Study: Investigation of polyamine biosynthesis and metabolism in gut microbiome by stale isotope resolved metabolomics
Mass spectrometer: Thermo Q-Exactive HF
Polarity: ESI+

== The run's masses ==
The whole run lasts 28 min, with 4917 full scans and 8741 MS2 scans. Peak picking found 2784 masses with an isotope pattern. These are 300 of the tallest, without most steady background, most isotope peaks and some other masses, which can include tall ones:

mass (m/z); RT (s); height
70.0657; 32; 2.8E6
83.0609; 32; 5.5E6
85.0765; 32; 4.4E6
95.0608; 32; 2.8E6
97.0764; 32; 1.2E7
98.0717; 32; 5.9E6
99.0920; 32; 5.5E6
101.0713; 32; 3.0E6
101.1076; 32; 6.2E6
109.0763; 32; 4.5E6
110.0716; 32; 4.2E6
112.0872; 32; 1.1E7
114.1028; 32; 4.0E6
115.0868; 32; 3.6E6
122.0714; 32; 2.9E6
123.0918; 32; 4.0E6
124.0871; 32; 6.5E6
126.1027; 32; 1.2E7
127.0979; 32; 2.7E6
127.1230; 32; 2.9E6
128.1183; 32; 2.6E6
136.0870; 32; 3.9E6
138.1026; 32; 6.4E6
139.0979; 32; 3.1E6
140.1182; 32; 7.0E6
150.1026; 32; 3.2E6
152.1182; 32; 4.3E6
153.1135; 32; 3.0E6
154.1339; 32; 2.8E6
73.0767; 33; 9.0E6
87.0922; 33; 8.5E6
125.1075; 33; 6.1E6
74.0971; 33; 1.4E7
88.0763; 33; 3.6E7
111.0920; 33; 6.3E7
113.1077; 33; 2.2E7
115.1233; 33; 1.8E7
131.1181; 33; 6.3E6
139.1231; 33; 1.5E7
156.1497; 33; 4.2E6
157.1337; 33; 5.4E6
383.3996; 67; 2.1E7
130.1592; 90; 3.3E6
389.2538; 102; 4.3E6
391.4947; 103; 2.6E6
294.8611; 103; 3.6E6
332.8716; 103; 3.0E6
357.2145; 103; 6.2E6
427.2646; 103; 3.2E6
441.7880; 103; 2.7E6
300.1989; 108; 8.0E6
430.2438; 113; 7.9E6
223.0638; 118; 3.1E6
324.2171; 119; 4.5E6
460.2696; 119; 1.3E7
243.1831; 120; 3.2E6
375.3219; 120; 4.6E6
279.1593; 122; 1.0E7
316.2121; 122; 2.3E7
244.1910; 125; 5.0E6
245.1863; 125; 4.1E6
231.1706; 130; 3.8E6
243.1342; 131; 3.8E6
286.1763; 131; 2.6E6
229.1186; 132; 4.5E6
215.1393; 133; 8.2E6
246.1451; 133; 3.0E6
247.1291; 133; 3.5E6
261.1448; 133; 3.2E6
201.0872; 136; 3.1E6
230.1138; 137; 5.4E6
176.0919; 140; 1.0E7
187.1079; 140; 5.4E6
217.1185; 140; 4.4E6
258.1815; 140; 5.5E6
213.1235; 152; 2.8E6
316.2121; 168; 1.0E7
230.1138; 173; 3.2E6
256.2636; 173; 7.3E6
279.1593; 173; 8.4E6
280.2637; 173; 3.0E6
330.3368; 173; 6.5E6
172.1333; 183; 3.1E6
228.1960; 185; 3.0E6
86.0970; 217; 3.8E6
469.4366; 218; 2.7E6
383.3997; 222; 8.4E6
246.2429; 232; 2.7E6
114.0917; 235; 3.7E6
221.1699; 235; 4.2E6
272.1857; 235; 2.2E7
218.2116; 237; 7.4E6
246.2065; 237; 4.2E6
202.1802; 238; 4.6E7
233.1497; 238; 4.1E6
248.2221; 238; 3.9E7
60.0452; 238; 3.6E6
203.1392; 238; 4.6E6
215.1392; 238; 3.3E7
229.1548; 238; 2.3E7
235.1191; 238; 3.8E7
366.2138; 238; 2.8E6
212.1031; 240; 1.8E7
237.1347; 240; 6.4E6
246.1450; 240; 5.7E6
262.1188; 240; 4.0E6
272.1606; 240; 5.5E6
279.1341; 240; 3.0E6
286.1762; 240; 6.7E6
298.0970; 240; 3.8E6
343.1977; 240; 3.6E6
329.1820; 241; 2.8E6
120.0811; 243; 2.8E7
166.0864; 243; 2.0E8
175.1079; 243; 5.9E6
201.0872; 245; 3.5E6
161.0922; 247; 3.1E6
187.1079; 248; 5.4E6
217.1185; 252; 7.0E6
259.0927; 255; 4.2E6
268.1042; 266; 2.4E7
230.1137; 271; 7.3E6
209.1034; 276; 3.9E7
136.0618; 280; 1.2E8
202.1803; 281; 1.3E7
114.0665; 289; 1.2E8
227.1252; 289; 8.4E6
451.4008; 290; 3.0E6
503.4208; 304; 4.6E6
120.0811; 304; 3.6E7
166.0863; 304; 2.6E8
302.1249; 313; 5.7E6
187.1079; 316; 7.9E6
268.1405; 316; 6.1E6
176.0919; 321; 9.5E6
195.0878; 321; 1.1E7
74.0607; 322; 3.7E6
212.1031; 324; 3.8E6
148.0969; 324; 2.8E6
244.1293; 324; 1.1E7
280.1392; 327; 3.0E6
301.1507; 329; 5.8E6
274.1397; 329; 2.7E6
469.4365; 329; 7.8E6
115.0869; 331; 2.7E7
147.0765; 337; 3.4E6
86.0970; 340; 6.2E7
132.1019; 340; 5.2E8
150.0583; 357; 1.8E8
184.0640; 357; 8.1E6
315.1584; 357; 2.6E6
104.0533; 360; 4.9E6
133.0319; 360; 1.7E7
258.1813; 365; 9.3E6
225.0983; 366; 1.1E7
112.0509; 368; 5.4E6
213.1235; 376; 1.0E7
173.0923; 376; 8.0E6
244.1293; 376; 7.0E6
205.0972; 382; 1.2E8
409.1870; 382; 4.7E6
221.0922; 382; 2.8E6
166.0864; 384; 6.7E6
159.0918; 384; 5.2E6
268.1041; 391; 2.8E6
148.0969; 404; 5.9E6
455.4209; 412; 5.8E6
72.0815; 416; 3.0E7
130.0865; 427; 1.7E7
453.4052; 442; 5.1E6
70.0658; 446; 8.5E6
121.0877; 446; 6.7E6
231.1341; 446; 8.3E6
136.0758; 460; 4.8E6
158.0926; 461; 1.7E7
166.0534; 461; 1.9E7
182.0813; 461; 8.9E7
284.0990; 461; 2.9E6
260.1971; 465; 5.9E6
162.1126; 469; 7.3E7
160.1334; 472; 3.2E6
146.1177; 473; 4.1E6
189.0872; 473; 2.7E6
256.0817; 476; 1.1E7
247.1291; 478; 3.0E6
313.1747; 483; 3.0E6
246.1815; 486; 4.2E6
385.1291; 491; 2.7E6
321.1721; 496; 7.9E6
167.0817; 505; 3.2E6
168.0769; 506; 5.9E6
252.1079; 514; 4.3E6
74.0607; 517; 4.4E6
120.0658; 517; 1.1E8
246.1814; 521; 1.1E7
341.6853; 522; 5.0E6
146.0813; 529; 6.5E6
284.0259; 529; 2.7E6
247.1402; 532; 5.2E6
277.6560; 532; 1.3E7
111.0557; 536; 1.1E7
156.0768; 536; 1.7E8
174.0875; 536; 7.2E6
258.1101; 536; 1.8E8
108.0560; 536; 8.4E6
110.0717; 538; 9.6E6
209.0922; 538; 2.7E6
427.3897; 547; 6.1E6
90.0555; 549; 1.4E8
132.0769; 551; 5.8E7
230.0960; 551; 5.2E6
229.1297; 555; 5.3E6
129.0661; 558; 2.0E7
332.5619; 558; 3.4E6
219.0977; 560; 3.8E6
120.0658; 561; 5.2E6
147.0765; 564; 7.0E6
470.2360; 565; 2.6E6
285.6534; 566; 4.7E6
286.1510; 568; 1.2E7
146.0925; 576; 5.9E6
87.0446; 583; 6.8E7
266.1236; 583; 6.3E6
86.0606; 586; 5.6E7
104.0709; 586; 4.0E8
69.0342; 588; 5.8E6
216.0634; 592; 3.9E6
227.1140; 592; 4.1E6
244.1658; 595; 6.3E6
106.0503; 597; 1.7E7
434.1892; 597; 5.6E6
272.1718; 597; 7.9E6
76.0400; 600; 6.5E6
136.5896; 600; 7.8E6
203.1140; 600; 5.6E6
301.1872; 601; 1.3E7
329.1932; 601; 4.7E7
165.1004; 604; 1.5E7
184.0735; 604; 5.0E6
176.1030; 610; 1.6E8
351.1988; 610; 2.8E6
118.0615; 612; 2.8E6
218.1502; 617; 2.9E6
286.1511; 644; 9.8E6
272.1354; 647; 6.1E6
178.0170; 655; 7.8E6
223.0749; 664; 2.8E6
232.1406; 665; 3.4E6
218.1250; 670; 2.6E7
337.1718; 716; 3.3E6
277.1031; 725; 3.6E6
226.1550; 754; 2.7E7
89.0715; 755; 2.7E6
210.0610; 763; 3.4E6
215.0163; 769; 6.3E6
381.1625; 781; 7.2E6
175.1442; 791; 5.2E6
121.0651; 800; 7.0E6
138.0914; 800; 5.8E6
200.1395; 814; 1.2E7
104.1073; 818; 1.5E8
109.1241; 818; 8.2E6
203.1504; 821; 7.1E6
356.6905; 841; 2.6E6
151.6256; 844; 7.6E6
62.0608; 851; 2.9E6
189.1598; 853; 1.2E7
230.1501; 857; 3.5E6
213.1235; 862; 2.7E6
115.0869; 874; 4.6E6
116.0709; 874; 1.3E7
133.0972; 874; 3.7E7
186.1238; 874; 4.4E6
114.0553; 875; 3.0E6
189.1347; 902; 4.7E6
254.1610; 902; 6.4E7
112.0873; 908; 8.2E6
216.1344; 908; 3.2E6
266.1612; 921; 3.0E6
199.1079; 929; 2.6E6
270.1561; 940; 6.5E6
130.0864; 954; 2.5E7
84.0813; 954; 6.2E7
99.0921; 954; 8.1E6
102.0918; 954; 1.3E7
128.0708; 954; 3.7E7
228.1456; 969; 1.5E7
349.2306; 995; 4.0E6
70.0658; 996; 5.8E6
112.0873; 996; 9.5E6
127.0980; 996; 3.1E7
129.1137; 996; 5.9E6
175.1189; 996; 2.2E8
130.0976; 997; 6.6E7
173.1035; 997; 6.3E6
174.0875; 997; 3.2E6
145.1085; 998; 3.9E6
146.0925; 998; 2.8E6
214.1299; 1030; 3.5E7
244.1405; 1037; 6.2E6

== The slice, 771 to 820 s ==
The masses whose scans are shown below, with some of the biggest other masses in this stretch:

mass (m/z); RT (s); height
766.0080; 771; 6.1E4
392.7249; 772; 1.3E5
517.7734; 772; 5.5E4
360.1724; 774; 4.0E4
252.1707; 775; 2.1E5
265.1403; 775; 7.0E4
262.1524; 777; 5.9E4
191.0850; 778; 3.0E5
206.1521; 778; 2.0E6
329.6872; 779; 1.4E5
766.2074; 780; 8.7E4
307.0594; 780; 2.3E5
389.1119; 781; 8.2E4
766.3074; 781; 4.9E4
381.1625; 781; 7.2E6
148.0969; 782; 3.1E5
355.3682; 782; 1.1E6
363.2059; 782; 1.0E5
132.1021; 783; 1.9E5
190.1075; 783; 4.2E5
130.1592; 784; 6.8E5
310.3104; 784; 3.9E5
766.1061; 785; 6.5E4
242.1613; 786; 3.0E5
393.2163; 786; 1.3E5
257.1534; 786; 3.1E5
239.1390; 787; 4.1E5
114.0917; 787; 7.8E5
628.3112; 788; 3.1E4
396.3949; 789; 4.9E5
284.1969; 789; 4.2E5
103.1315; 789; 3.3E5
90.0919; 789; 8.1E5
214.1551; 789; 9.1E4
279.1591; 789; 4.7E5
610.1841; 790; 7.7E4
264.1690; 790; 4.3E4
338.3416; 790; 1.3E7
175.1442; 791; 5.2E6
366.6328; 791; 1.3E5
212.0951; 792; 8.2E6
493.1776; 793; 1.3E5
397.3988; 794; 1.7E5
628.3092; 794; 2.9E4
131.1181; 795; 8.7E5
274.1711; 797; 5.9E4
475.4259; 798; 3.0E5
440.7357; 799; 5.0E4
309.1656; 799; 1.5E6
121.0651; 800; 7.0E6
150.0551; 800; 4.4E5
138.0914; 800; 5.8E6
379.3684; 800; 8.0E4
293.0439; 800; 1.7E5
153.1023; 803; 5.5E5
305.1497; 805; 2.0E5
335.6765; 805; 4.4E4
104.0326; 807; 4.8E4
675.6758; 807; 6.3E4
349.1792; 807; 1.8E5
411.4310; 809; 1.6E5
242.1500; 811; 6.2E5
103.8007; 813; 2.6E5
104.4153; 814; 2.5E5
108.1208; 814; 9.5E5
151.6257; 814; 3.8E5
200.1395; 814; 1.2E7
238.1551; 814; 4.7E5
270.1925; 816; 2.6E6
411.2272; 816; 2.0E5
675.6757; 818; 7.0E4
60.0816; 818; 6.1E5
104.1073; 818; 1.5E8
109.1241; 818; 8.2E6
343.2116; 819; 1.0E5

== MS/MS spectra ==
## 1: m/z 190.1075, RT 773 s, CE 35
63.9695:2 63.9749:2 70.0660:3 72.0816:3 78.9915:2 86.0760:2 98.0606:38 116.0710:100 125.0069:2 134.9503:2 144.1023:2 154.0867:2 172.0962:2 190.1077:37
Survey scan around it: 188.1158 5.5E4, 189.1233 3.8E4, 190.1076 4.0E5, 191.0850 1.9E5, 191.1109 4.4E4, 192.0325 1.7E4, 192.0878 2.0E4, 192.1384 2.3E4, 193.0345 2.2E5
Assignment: Composition C8H16NO4+; not identified further. Class: Carboxylic acids and derivatives.
Annotated peaks: 98.0606 C5H8NO+; 116.0710 C5H10NO2+; 190.1077 precursor

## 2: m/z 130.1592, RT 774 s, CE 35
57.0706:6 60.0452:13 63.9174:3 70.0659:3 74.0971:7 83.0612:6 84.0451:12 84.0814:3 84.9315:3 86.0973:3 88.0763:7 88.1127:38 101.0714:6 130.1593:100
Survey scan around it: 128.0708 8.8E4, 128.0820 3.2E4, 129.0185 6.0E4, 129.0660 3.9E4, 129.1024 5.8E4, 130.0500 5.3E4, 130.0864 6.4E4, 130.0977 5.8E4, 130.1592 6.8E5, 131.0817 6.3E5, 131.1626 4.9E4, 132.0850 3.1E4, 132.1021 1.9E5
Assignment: Composition C8H20N+; not identified further.
Annotated peaks: 57.0706 C4H9+; 74.0971 C4H12N+; 86.0973 C5H12N+; 88.1127 C5H14N+; 130.1593 precursor

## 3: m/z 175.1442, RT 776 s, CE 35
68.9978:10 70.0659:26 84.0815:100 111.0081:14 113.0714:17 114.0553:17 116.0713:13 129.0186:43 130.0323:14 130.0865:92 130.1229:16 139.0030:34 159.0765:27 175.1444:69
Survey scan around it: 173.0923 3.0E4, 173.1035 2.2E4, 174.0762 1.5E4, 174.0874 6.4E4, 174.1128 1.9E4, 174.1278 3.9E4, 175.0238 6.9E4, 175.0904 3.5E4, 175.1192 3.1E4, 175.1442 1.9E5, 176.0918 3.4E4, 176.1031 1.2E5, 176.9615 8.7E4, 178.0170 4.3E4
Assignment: Composition C8H19N2O2+; not identified further.
Annotated peaks: 68.9978 C3HO2+; 70.0659 C4H8N+; 84.0815 C5H10N+; 113.0714 C5H9N2O+; 116.0713 C5H10NO2+; 130.0865 C6H12NO2+; 130.1229 C7H16NO+; 175.1444 precursor

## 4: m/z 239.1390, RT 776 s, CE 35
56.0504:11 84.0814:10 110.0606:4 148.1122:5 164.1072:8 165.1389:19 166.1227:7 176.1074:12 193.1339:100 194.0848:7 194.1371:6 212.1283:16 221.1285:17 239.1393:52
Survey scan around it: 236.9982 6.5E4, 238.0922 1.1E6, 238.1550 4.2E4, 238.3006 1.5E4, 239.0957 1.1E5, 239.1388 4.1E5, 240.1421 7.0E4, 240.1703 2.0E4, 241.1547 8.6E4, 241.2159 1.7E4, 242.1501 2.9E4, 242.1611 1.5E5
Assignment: Composition C12H19N2O3+; not identified further.
Annotated peaks: 56.0504 C3H6N+; 84.0814 C5H10N+; 148.1122 C10H14N+; 164.1072 C10H14NO+; 165.1389 C10H17N2+; 166.1227 C10H16NO+; 176.1074 C11H14NO+; 193.1339 C11H17N2O+; 212.1283 C11H18NO3+; 221.1285 C12H17N2O2+; 239.1393 precursor

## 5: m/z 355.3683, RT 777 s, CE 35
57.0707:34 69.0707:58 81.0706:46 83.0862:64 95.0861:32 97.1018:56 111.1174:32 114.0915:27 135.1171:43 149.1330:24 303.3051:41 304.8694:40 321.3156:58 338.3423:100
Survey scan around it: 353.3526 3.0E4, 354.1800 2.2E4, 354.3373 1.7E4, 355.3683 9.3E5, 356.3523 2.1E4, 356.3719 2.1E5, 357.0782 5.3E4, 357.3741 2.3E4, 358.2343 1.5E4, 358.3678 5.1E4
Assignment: Likely formula C22H43NO ([M+NH4]+, ion C22H47N2O+).
Annotated peaks: 57.0707 C4H9+; 69.0707 C5H9+; 81.0706 C6H9+; 83.0862 C6H11+; 95.0861 C7H11+; 97.1018 C7H13+; 111.1174 C8H15+; 114.0915 C6H12NO+; 135.1171 C10H15+; 149.1330 C11H17+; 338.3423 C22H44NO+

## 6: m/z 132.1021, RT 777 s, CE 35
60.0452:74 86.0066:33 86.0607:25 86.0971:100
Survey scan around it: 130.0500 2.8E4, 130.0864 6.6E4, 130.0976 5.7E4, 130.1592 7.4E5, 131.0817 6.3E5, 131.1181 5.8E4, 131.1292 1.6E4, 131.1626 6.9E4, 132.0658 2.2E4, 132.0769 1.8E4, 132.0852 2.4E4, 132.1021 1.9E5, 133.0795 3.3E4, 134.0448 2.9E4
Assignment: Likely formula C6H13NO2 ([M+H]+, ion C6H14NO2+).
Annotated peaks: 60.0452 C2H6NO+; 86.0607 C4H8NO+; 86.0971 C5H12N+
Candidates for C6H13NO2 [M+H]+, with the chance of each: Leucine, CC(C)CC(N)C(=O)O 0.23; 2-(propylamino)propanoic acid, CCCNC(C)C(=O)O 0.04; Isoleucine, CCC(C)C(N)C(=O)O 0.04; none of these 0.69

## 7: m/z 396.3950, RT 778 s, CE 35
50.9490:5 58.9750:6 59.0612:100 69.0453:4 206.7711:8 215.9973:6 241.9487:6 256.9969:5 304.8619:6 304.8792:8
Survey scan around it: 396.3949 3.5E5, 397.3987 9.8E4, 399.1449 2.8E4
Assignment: Composition C24H50N3O+; not identified further. Another ion of the same compound would help confirm this.
Annotated peaks: 59.0612 C2H7N2+; 69.0453 C3H5N2+

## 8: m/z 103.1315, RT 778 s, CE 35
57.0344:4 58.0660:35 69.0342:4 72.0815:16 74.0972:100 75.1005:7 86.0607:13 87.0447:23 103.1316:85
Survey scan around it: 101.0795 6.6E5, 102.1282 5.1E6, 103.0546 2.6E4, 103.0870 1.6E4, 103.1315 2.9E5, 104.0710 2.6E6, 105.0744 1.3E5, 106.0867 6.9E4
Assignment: Tentatively Triethylamine, CCN(CC)CC (C6H15N, [M+H]+). What was isolated is the M+1 isotope of that ion.

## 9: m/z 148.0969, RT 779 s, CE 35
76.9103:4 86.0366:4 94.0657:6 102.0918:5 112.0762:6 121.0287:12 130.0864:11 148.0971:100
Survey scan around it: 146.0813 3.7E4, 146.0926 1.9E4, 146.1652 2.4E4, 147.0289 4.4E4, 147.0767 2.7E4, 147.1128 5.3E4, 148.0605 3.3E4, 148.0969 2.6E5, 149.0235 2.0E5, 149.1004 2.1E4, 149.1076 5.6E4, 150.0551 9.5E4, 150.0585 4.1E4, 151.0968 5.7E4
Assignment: Composition C6H14NO3+; not identified further.
Annotated peaks: 94.0657 C6H8N+; 102.0918 C5H12NO+; 112.0762 C6H10NO+; 130.0864 C6H12NO2+; 148.0971 precursor

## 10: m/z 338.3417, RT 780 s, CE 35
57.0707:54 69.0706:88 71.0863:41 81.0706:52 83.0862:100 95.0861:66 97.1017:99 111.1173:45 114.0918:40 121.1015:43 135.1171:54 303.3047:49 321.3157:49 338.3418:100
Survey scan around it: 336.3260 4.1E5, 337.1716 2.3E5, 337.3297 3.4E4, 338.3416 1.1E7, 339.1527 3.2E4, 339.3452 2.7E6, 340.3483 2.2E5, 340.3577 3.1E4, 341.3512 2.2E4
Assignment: Composition C22H44NO+; not identified further.
Annotated peaks: 57.0707 C4H9+; 69.0706 C5H9+; 71.0863 C5H11+; 81.0706 C6H9+; 83.0862 C6H11+; 95.0861 C7H11+; 97.1017 C7H13+; 111.1173 C8H15+; 114.0918 C6H12NO+; 121.1015 C9H13+; 135.1171 C10H15+; 303.3047 C22H39+; 321.3157 C22H41O+; 338.3418 precursor

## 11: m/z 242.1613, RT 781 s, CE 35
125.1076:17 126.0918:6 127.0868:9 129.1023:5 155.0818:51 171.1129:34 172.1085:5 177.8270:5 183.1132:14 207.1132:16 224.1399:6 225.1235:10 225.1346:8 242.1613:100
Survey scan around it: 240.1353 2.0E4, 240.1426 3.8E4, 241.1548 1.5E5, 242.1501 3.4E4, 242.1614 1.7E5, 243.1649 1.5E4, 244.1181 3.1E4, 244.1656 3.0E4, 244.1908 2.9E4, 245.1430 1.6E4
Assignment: C10H20N5O2+ fits the precursor's mass; [M+H]+ of C10H19N5O2. Structure not assigned.
Annotated peaks: 125.1076 C7H13N2+; 126.0918 C7H12NO+; 127.0868 C6H11N2O+; 129.1023 C6H13N2O+; 155.0818 C7H11N2O2+; 171.1129 C8H15N2O2+; 172.1085 C7H14N3O2+; 183.1132 C9H15N2O2+; 225.1346 C10H17N4O2+; 242.1613 precursor

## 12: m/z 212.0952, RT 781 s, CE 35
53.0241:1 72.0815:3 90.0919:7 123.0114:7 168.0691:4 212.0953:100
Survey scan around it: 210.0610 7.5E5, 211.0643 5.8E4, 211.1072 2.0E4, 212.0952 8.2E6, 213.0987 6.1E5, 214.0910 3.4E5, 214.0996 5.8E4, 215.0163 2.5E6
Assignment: Composition C7H18NO4S+; not identified further.
Annotated peaks: 72.0815 C4H10N+; 90.0919 C4H12NO+; 123.0114 C3H7O3S+; 168.0691 C5H14NO3S+; 212.0953 precursor

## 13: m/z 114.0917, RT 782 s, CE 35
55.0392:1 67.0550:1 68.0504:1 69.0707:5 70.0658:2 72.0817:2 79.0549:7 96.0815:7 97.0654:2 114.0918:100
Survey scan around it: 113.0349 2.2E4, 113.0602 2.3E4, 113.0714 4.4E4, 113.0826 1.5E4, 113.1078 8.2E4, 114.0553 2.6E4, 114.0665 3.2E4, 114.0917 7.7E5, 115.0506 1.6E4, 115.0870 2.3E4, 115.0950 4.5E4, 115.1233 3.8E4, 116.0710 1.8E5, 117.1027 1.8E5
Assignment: Composition C6H12NO+; not identified further.
Annotated peaks: 67.0550 C5H7+; 68.0504 C4H6N+; 69.0707 C5H9+; 70.0658 C4H8N+; 72.0817 C4H10N+; 79.0549 C6H7+; 96.0815 C6H10N+; 97.0654 C6H9O+; 114.0918 precursor

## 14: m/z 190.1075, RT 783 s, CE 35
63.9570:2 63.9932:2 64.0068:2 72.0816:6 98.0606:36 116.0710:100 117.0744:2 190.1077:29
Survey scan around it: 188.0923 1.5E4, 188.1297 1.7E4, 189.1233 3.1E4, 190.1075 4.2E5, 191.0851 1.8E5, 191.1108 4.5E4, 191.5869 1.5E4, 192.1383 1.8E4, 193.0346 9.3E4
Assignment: Composition C8H16NO4+; not identified further.
Annotated peaks: 72.0816 C4H10N+; 98.0606 C5H8NO+; 116.0710 C5H10NO2+; 190.1077 precursor

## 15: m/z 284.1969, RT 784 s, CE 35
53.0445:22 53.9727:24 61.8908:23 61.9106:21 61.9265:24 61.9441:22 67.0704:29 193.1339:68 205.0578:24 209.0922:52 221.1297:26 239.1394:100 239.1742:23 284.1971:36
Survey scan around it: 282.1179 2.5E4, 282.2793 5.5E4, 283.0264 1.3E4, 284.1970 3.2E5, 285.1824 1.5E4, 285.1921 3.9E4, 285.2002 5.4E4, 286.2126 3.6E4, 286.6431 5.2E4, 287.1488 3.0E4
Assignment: Candidate ion formulas, none certain: C14H26N3O3+ 0.19. Losses from the precursor: C2H7N to 239.1394, C3H9NO2 to 193.1339.

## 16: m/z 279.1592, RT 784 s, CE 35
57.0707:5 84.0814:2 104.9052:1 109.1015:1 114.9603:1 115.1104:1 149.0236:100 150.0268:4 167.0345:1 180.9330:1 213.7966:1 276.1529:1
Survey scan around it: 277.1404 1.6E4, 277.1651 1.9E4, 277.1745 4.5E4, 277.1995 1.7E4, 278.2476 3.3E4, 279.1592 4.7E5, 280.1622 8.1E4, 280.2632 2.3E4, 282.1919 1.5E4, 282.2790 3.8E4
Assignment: Likely formula C16H22O4 ([M+H]+, ion C16H23O4+).
Annotated peaks: 57.0707 C4H9+; 149.0236 C8H5O3+

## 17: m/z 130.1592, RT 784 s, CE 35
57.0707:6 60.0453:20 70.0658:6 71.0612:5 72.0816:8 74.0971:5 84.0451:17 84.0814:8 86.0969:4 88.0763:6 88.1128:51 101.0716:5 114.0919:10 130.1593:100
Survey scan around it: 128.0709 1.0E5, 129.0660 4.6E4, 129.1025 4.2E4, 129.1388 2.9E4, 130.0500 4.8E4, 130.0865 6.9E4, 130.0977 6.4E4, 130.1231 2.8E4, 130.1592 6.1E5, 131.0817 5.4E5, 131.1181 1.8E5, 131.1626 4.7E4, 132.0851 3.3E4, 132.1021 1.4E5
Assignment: Composition C8H20N+; not identified further.
Annotated peaks: 57.0707 C4H9+; 72.0816 C4H10N+; 74.0971 C4H12N+; 86.0969 C5H12N+; 88.1128 C5H14N+; 130.1593 precursor

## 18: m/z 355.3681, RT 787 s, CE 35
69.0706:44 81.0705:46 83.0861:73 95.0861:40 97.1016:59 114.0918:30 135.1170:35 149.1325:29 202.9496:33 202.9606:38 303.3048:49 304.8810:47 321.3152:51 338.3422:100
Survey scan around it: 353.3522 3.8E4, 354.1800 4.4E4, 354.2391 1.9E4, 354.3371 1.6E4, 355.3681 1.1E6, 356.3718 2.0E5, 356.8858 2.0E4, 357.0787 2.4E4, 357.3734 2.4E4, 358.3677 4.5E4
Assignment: Likely formula C22H43NO ([M+NH4]+, ion C22H47N2O+).
Annotated peaks: 69.0706 C5H9+; 81.0705 C6H9+; 83.0861 C6H11+; 95.0861 C7H11+; 97.1016 C7H13+; 114.0918 C6H12NO+; 135.1170 C10H15+; 149.1325 C11H17+; 338.3422 C22H44NO+

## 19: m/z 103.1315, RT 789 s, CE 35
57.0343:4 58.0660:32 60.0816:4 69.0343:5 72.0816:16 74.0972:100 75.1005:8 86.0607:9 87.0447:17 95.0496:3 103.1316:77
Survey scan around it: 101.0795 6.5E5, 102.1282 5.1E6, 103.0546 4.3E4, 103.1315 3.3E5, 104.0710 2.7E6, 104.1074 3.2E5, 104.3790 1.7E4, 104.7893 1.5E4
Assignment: Ion formula probably C6H16N+. What was isolated is the M+1 isotope of that ion.

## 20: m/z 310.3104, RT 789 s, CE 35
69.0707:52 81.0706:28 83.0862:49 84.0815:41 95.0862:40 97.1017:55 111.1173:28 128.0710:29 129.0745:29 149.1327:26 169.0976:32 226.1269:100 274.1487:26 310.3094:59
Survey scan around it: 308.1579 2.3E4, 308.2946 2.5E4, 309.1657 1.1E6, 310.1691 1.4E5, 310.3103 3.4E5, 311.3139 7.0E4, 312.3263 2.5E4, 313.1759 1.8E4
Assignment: Fragments with one fitting formula: 111.1173 C8H15+, 97.1017 C7H13+, 95.0862 C7H11+, 84.0815 C5H10N+, 83.0862 C6H11+, 81.0706 C6H9+. Commonly read as 84.0815 (lysine or pipecolate immonium), though other structures fit.

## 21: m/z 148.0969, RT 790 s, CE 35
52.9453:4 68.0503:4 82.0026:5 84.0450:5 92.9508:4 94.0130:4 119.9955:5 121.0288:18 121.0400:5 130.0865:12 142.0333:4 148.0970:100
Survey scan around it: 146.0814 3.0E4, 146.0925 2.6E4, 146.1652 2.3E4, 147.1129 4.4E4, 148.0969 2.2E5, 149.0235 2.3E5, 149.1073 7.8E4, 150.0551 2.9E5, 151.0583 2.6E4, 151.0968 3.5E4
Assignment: Composition C6H14NO3+; not identified further.

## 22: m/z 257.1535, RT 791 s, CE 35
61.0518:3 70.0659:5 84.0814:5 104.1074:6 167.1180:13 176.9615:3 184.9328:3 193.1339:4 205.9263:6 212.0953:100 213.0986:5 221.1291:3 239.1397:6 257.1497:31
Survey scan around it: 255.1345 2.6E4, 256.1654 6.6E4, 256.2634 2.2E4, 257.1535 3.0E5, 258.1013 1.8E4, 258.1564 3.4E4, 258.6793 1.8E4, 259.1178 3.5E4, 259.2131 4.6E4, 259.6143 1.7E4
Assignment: Losses from the precursor: C2H7N to 212.0953. Fragments with one fitting formula: 104.1074 C5H14NO+.

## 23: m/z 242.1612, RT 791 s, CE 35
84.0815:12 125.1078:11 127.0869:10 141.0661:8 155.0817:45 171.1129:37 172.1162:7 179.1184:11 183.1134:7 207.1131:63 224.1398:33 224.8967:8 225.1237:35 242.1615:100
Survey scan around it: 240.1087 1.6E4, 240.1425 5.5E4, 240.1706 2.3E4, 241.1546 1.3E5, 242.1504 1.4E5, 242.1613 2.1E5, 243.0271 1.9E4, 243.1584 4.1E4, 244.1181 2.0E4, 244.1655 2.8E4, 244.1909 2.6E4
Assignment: Fragments with one fitting formula: 155.0817 C7H11N2O2+, 141.0661 C6H9N2O2+, 127.0869 C6H11N2O+, 125.1078 C7H13N2+.

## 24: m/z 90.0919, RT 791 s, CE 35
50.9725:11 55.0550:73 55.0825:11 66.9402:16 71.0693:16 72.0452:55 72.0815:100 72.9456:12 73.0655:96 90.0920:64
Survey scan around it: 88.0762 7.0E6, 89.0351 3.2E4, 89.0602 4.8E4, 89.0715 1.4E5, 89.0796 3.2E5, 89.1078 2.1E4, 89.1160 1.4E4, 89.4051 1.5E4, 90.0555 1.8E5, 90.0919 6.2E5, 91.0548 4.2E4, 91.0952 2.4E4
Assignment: Likely formula C4H11NO ([M+H]+, ion C4H12NO+).
Annotated peaks: 55.0550 C4H7+; 72.0815 C4H10N+; 73.0655 C4H9O+; 90.0920 precursor
Candidates for C4H11NO [M+H]+, with the chance of each: 4-Amino-1-butanol, NCCCCO 0.22; butan-2-yl(oxido)azanium, CCC(C)[NH2+][O-] 0.06; 1-aminobutan-2-ol, CCC(O)CN 0.06; Dimethylethanolamine, CN(C)CCO 0.04; 2-aminobutan-1-ol, CCC(N)CO 0.03; none of these 0.59

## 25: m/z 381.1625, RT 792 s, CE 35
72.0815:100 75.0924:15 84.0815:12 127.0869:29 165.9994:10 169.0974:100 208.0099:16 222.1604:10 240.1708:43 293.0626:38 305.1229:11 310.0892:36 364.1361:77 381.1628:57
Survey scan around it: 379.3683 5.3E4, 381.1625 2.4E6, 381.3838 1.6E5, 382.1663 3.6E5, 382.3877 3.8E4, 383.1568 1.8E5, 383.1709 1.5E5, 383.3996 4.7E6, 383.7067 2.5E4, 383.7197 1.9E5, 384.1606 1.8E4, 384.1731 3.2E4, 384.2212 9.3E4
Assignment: Ion formula probably C14H29N4O4S2+.
Annotated peaks: 72.0815 C4H10N+; 75.0924 C3H11N2+; 84.0815 C5H10N+; 127.0869 C6H11N2O+; 165.9994 C4H8NO2S2+; 169.0974 C8H13N2O2+; 208.0099 C6H10NO3S2+; 222.1604 C12H20N3O+; 240.1708 C12H22N3O2+; 293.0626 C10H17N2O4S2+; 310.0892 C10H20N3O4S2+; 364.1361 C14H26N3O4S2+; 381.1628 precursor

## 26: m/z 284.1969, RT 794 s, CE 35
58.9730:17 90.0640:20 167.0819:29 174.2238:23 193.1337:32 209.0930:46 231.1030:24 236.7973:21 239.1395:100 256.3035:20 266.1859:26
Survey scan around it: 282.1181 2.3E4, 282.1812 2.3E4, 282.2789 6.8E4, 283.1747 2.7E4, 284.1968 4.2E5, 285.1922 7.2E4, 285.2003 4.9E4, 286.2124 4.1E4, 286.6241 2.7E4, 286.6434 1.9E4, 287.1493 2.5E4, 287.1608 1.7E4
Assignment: Candidate ion formulas, none certain: C14H26N3O3+ 0.75. If right, neutral C14H25N3O3, [M+H]+. If C14H26N3O3+: fragments: 239.1395 C12H19N2O3+, 193.1337 C11H17N2O+, 167.0819 C8H11N2O2+. Losses from the precursor: C2H7N to 239.1395, C3H9NO2 to 193.1337.

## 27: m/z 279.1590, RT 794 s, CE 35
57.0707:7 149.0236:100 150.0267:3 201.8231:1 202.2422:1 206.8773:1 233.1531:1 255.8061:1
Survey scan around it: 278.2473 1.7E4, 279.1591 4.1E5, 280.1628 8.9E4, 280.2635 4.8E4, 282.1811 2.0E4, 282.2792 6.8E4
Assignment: Likely formula C16H22O4 ([M+H]+, ion C16H23O4+). Class: Benzene and substituted derivatives.
Annotated peaks: 57.0707 C4H9+; 149.0236 C8H5O3+

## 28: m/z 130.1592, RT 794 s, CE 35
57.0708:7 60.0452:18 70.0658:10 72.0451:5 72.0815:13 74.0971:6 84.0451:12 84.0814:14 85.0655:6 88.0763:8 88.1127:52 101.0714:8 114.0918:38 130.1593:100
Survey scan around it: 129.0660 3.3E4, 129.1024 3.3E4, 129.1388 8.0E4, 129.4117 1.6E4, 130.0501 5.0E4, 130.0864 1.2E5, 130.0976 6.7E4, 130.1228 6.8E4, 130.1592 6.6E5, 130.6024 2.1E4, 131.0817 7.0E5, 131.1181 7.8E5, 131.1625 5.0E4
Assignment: Composition C8H20N+; not identified further.

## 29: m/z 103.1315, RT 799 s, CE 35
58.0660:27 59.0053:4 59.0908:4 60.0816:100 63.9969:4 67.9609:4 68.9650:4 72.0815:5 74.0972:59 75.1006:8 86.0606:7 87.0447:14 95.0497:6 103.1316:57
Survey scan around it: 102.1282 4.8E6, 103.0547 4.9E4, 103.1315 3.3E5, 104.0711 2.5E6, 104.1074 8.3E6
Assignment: Ion formula probably C6H16N+. What was isolated is the M+1 isotope of that ion.

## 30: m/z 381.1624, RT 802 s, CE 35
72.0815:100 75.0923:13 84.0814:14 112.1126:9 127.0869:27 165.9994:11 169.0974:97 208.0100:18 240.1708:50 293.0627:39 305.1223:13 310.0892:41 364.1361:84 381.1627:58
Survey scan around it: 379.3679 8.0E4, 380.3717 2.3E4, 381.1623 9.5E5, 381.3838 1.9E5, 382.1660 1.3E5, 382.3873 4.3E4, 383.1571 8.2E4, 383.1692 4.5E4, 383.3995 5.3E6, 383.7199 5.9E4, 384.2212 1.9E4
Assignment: Ion formula probably C14H29N4O4S2+.
Annotated peaks: 72.0815 C4H10N+; 75.0923 C3H11N2+; 84.0814 C5H10N+; 112.1126 C7H14N+; 127.0869 C6H11N2O+; 165.9994 C4H8NO2S2+; 169.0974 C8H13N2O2+; 208.0100 C6H10NO3S2+; 240.1708 C12H22N3O2+; 293.0627 C10H17N2O4S2+; 310.0892 C10H20N3O4S2+; 364.1361 C14H26N3O4S2+; 381.1627 precursor

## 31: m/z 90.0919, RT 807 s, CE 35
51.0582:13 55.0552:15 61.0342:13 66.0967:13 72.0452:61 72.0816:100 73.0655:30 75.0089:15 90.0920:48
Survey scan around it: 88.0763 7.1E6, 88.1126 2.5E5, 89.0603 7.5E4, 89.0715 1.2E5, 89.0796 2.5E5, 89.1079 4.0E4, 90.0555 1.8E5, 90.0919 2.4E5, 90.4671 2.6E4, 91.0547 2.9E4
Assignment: Losses from the precursor: NH3 to 73.0655, H2O to 72.0816, H2O + NH3 to 55.0552. Fragments with one fitting formula: 73.0655 C4H9O+, 72.0816 C4H10N+.

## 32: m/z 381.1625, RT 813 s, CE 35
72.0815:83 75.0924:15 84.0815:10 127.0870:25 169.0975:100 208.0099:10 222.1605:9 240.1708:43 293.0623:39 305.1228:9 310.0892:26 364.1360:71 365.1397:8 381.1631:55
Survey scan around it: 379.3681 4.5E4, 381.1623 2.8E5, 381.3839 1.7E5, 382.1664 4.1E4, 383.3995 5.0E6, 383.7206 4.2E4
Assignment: Ion formula probably C14H29N4O4S2+.
Annotated peaks: 72.0815 C4H10N+; 75.0924 C3H11N2+; 84.0815 C5H10N+; 127.0870 C6H11N2O+; 169.0975 C8H13N2O2+; 208.0099 C6H10NO3S2+; 222.1605 C12H20N3O+; 240.1708 C12H22N3O2+; 310.0892 C10H20N3O4S2+; 381.1631 precursor

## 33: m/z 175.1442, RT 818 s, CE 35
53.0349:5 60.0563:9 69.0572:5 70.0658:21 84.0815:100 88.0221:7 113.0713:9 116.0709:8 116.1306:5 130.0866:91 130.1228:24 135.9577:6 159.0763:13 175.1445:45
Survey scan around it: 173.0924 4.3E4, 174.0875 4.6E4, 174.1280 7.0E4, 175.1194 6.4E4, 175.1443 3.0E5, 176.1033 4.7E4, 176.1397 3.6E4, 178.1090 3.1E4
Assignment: Likely formula C8H18N2O2 ([M+H]+, ion C8H19N2O2+). Class: Carboxylic acids and derivatives.
Annotated peaks: 70.0658 C4H8N+; 84.0815 C5H10N+; 113.0713 C5H9N2O+; 116.0709 C5H10NO2+; 130.0866 C6H12NO2+; 130.1228 C7H16NO+; 175.1445 precursor
Candidates for C8H18N2O2 [M+H]+, with the chance of each: N6,N6-Dimethyllysine, CN(C)CCCCC(N)C(=O)O 0.37; 2-amino-6-(ethylamino)hexanoic acid, CCNCCCCC(N)C(=O)O 0.05; none of these 0.58

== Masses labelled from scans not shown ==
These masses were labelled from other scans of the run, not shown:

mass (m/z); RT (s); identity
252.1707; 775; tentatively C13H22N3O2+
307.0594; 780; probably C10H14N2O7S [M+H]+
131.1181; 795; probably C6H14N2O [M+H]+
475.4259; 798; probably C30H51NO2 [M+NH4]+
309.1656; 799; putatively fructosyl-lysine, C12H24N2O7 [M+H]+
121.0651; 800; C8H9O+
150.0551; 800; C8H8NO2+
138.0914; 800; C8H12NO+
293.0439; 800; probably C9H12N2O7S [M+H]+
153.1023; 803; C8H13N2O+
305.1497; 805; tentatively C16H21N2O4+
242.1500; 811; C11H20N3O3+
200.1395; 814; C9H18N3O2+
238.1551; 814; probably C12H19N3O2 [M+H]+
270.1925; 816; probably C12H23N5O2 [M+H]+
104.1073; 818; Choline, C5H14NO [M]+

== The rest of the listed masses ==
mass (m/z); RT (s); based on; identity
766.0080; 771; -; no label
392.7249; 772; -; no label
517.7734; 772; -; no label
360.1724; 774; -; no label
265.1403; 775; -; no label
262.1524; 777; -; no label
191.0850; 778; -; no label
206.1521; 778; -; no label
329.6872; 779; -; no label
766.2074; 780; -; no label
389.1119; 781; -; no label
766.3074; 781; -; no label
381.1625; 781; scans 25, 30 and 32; tentatively C14H29N4O4S2+
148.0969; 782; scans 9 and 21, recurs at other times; C6H14NO3+ (perhaps background, or a peak's tail)
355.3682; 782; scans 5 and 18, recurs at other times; probably C22H43NO [M+NH4]+ (perhaps background, or a peak's tail)
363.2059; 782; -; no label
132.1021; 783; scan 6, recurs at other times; probably C6H13NO2 [M+H]+ (perhaps background, or a peak's tail)
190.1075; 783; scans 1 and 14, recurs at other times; C8H16NO4+ (perhaps background, or a peak's tail)
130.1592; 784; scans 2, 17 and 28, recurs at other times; C8H20N+ (perhaps background, or a peak's tail)
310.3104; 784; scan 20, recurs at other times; no label (perhaps background, or a peak's tail)
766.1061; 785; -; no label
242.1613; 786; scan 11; probably C10H19N5O2 [M+H]+
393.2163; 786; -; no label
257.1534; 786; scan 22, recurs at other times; no label (perhaps background, or a peak's tail)
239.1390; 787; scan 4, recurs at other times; C12H19N2O3+ (perhaps background, or a peak's tail)
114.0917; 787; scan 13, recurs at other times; C6H12NO+ (perhaps background, or a peak's tail)
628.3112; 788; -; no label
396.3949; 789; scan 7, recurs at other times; probably C24H50N3O+ (perhaps background, or a peak's tail)
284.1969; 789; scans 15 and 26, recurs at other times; no label (perhaps background, or a peak's tail)
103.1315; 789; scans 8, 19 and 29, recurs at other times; perhaps an isotope peak of C6H16N+ (perhaps background, or a peak's tail)
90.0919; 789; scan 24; probably C4H11NO [M+H]+
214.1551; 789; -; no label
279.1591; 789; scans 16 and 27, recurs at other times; probably C16H22O4 [M+H]+ (perhaps background, or a peak's tail)
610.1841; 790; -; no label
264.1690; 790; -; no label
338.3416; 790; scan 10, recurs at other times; C22H44NO+ (perhaps background, or a peak's tail)
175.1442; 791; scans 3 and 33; probably C8H18N2O2 [M+H]+
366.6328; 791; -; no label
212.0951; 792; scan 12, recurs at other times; C7H18NO4S+ (perhaps background, or a peak's tail)
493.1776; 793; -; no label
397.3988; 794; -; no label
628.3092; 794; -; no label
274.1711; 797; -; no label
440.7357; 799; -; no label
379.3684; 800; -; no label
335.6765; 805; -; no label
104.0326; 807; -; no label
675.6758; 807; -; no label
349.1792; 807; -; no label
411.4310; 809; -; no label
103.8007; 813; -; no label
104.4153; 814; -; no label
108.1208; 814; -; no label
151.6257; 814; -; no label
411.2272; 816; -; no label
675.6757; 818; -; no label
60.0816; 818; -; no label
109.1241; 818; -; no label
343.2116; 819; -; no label